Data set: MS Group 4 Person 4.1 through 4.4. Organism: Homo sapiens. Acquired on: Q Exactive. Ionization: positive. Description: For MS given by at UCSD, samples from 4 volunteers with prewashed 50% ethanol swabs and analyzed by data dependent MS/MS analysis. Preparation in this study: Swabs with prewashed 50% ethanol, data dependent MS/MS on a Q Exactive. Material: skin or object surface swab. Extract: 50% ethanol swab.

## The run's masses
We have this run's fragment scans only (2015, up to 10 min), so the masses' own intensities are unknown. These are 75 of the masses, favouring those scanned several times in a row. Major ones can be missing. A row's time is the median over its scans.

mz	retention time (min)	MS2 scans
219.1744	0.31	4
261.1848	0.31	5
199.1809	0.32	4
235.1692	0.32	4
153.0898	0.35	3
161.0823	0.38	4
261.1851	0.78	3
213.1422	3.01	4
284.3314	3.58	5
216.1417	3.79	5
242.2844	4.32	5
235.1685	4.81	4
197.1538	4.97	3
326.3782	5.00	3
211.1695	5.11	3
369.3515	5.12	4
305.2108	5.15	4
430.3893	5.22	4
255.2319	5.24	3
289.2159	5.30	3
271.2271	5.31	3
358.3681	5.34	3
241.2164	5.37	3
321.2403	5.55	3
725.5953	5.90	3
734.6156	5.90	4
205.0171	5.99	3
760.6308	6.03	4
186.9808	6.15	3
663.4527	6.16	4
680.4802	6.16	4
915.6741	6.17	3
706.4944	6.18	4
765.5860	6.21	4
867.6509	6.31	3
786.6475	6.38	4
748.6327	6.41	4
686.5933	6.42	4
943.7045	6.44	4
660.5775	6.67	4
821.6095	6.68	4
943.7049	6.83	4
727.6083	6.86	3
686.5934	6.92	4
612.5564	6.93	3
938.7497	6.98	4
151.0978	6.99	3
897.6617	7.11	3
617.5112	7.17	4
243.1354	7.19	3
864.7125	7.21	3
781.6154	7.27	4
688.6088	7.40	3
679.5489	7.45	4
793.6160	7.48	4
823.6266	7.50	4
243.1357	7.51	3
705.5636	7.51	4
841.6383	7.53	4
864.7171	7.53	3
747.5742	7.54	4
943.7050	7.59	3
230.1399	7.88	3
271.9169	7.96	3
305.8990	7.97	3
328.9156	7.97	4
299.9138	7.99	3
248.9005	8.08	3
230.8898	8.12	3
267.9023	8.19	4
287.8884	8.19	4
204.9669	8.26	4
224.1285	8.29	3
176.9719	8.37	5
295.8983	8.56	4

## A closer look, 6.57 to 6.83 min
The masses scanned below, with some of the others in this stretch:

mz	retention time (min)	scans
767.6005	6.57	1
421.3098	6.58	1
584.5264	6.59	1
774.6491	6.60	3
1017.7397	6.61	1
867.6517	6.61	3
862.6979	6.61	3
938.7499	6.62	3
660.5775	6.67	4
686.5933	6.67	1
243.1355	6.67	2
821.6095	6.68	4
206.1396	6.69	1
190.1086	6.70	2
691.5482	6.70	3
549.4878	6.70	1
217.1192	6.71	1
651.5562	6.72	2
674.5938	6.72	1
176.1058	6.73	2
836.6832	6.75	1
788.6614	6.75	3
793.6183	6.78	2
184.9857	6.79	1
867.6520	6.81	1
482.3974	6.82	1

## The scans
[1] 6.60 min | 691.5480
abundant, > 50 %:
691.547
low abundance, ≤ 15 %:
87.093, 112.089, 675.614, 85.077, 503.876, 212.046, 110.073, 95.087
The ion is C40H76NaO7+. Another ion of the same compound would help confirm this.

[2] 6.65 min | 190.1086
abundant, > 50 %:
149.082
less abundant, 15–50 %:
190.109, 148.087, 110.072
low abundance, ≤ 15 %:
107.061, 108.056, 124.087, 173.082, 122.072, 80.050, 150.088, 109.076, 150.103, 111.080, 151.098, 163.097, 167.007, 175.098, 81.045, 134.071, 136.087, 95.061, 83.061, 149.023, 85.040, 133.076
The ion is C9H12N5+.
Fragment ions:
  m/z 80.050 C5H6N+
  m/z 81.045 C4H5N2+
  m/z 107.061 C6H7N2+ loss of C3H5N3
  m/z 108.056 C5H6N3+ loss of C4H6N2
  m/z 109.076 C6H9N2+ loss of C3H3N3
  m/z 110.072 C5H8N3+ loss of C4H4N2
  m/z 122.072 C6H8N3+ loss of C3H4N2
  m/z 124.087 C6H10N3+ loss of C3H2N2
  m/z 134.071 C7H8N3+ loss of C2H4N2
  m/z 148.087 C8H10N3+ loss of CH2N2
  m/z 149.082 C7H9N4+ loss of C2H3N
  m/z 150.103 C8H12N3+ loss of CN2
  m/z 151.098 C7H11N4+ loss of C2HN
  m/z 173.082 C9H9N4+ loss of NH3
  m/z 190.109 C9H12N5+ precursor

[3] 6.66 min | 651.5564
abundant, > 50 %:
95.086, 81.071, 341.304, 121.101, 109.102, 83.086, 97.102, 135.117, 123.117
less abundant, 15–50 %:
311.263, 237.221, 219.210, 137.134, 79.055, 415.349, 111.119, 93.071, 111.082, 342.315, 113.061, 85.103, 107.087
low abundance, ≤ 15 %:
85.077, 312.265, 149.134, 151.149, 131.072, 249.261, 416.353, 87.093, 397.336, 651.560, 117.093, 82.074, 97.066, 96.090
Tentative composition C40H75O6+.
Fragment ions:
  m/z 79.055 C6H7+
  m/z 81.071 C6H9+
  m/z 83.086 C6H11+
  m/z 93.071 C7H9+
  m/z 95.086 C7H11+
  m/z 97.102 C7H13+
  m/z 109.102 C8H13+
  m/z 111.082 C7H11O+
  m/z 121.101 C9H13+
  m/z 123.117 C9H15+
  m/z 135.117 C10H15+
  m/z 149.134 C11H17+
  m/z 151.149 C11H19+
  m/z 237.221 C16H29O+
  m/z 651.560 C40H75O6+ precursor

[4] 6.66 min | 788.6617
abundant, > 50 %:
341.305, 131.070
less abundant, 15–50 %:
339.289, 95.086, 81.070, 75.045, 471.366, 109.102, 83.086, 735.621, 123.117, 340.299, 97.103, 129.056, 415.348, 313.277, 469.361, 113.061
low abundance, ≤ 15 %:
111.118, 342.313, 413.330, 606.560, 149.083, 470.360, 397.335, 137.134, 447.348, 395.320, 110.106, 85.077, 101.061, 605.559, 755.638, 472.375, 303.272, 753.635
Likely formula C45H86O9 ([M+NH4]+, ion C45H90NO9+). Likely class: Glycerolipids.
Fragment ions:
  m/z 75.045 C3H7O2+
  m/z 81.070 C6H9+
  m/z 83.086 C6H11+
  m/z 95.086 C7H11+
  m/z 101.061 C5H9O2+
  m/z 109.102 C8H13+
  m/z 123.117 C9H15+
  m/z 131.070 C6H11O3+
  m/z 137.134 C10H17+
  m/z 313.277 C22H35N+•
  m/z 415.348 C27H45NO2+•
Candidates for C45H86O9 [M+NH4]+, with the chance of each:
  CCCCCCCCC=CCCCCCCCC(=O)OCC(O)COCC(O)COCC(O)COC(=O)CCCCCCCCCCCCCCCCC (in silico) (0.13)
  CCCCCCCCC=CCCCCCCCC(=O)OCC(COC(=O)CCCCCCCCCCCCCCCCC)OCC(CO)OCC(O)CO (0.05)
  none of these (0.82)

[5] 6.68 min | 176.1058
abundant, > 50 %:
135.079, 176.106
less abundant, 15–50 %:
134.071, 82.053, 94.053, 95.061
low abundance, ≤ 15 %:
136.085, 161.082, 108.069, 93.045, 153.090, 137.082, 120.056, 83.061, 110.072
Low-mass fragments fit 134.071 C7H8N3+.

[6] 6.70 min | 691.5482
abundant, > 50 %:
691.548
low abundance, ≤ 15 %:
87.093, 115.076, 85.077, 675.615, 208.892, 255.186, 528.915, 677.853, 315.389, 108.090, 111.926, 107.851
The ion is C40H76NaO7+. Another ion of the same compound would help confirm this.

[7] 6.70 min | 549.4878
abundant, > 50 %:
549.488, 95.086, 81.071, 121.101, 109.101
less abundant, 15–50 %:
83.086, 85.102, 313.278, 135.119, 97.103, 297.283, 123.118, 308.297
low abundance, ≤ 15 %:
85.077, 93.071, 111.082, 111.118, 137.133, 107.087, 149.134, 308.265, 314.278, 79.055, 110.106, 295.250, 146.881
Likely formula C35H66O5 ([M+H-H2O]+, ion C35H65O4+). Likely class: Glycerolipids.
Fragment ions:
  m/z 79.055 C6H7+
  m/z 81.071 C6H9+
  m/z 83.086 C6H11+
  m/z 85.102 C6H13+
  m/z 93.071 C7H9+
  m/z 95.086 C7H11+
  m/z 107.087 C8H11+
  m/z 109.101 C8H13+
  m/z 111.082 C7H11O+
  m/z 111.118 C8H15+
  m/z 121.101 C9H13+
  m/z 123.118 C9H15+
  m/z 137.133 C10H17+
  m/z 549.488 C35H65O4+ precursor

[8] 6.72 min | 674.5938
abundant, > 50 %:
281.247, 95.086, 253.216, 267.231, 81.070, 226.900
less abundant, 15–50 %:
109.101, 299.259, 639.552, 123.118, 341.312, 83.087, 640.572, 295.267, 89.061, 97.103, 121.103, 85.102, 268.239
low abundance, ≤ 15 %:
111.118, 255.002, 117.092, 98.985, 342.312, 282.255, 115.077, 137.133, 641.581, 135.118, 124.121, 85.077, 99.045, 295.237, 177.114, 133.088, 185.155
Tentative composition C39H80NO7+.

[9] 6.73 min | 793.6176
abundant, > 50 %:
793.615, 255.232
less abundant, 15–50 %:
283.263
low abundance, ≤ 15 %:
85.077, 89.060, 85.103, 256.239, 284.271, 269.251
The ion is C45H86NaO9+. Another ion of the same compound would help confirm this.

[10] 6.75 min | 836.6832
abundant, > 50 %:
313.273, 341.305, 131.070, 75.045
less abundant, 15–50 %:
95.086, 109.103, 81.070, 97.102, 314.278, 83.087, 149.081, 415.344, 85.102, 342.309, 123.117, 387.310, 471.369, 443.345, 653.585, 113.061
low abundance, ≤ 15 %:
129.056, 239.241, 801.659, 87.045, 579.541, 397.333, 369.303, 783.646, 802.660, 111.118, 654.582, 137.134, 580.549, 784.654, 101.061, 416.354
Low-mass fragments fit 137.134 C10H17+, 123.117 C9H15+, 101.061 C5H9O2+, 97.102 C7H13+, 95.086 C7H11+, 85.102 C6H13+, 81.070 C6H9+, 75.045 C3H7O2+.

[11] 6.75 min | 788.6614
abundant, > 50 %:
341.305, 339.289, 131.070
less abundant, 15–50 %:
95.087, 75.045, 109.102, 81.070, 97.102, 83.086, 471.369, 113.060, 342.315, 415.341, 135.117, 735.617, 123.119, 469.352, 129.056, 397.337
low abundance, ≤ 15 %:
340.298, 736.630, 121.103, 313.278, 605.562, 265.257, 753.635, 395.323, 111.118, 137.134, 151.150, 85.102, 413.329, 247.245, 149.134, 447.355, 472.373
Likely formula C45H86O9 ([M+NH4]+, ion C45H90NO9+).
Fragment ions:
  m/z 75.045 C3H7O2+
  m/z 81.070 C6H9+
  m/z 83.086 C6H11+
  m/z 85.102 C6H13+
  m/z 97.102 C7H13+
  m/z 109.102 C8H13+
  m/z 113.060 C6H9O2+
  m/z 131.070 C6H11O3+
  m/z 135.117 C10H15+
  m/z 313.278 C22H35N+•
  m/z 397.337 C27H43NO+•
  m/z 413.329 C24H45O5+
  m/z 471.369 C27H51O6+
  m/z 735.617 C45H83O7+ loss of 2 H2O + NH3
  m/z 736.630 C41H86NO9+ loss of C4H4
Candidates for C45H86O9 [M+NH4]+, with the chance of each:
  CCCCCCCCC=CCCCCCCCC(=O)OCC(O)COCC(O)COCC(O)COC(=O)CCCCCCCCCCCCCCCCC (in silico) (0.13)
  CCCCCCCCC=CCCCCCCCC(=O)OCC(COC(=O)CCCCCCCCCCCCCCCCC)OCC(CO)OCC(O)CO (0.05)
  none of these (0.82)

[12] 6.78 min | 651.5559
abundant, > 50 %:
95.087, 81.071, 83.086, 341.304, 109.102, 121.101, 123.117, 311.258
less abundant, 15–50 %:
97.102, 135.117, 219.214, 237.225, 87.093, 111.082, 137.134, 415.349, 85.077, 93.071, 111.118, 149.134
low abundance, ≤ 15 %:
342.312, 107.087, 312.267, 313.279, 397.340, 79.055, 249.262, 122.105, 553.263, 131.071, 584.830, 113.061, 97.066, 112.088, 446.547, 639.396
Tentative composition C40H75O6+. Likely class: Glycerolipids.
Fragment ions:
  m/z 79.055 C6H7+
  m/z 81.071 C6H9+
  m/z 83.086 C6H11+
  m/z 93.071 C7H9+
  m/z 97.066 C6H9O+
  m/z 97.102 C7H13+
  m/z 107.087 C8H11+
  m/z 109.102 C8H13+
  m/z 111.118 C8H15+
  m/z 113.061 C6H9O2+
  m/z 121.101 C9H13+
  m/z 123.117 C9H15+
  m/z 131.071 C6H11O3+
  m/z 135.117 C10H15+
  m/z 149.134 C11H17+
  m/z 311.258 C19H35O3+

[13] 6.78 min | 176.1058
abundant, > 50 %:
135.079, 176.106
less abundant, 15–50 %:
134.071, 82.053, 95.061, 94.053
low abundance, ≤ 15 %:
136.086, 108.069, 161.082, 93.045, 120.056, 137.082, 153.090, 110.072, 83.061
Low-mass fragments fit 134.071 C7H8N3+, 120.056 C6H6N3+.

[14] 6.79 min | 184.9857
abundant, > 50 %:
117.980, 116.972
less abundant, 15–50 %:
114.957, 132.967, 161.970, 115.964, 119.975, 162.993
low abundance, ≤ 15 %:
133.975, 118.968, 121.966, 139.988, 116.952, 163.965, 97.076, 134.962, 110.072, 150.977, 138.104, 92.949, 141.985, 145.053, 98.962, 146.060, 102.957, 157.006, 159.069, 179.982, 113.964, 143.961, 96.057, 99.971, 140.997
Likely inorganic or metal-containing ion.

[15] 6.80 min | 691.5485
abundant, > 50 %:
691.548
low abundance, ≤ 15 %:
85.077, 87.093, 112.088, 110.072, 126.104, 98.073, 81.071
The ion is C40H76NaO7+. Another ion of the same compound would help confirm this.

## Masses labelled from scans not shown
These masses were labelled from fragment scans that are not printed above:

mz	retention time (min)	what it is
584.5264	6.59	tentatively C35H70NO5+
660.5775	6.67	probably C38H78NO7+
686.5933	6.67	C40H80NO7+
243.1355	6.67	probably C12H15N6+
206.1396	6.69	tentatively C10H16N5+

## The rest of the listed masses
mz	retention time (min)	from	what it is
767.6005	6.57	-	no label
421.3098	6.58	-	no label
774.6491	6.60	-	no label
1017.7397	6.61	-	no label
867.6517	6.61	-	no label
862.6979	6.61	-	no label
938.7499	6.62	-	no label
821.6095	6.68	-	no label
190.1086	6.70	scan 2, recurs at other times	C9H12N5+ (perhaps background, or a peak's tail)
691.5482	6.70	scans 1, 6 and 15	probably C40H76NaO7+
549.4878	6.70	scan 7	probably C35H66O5 [M+H-H2O]+
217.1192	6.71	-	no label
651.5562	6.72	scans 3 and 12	tentatively C40H75O6+
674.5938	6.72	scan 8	tentatively C39H80NO7+
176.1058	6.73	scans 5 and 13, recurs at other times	no label (perhaps background, or a peak's tail)
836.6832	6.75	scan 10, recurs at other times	no label (perhaps background, or a peak's tail)
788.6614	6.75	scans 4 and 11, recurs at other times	probably C45H86O9 [M+NH4]+ (perhaps background, or a peak's tail)
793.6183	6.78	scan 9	probably C45H86NaO9+
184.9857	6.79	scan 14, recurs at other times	probably an inorganic or metal-containing ion (perhaps background, or a peak's tail)
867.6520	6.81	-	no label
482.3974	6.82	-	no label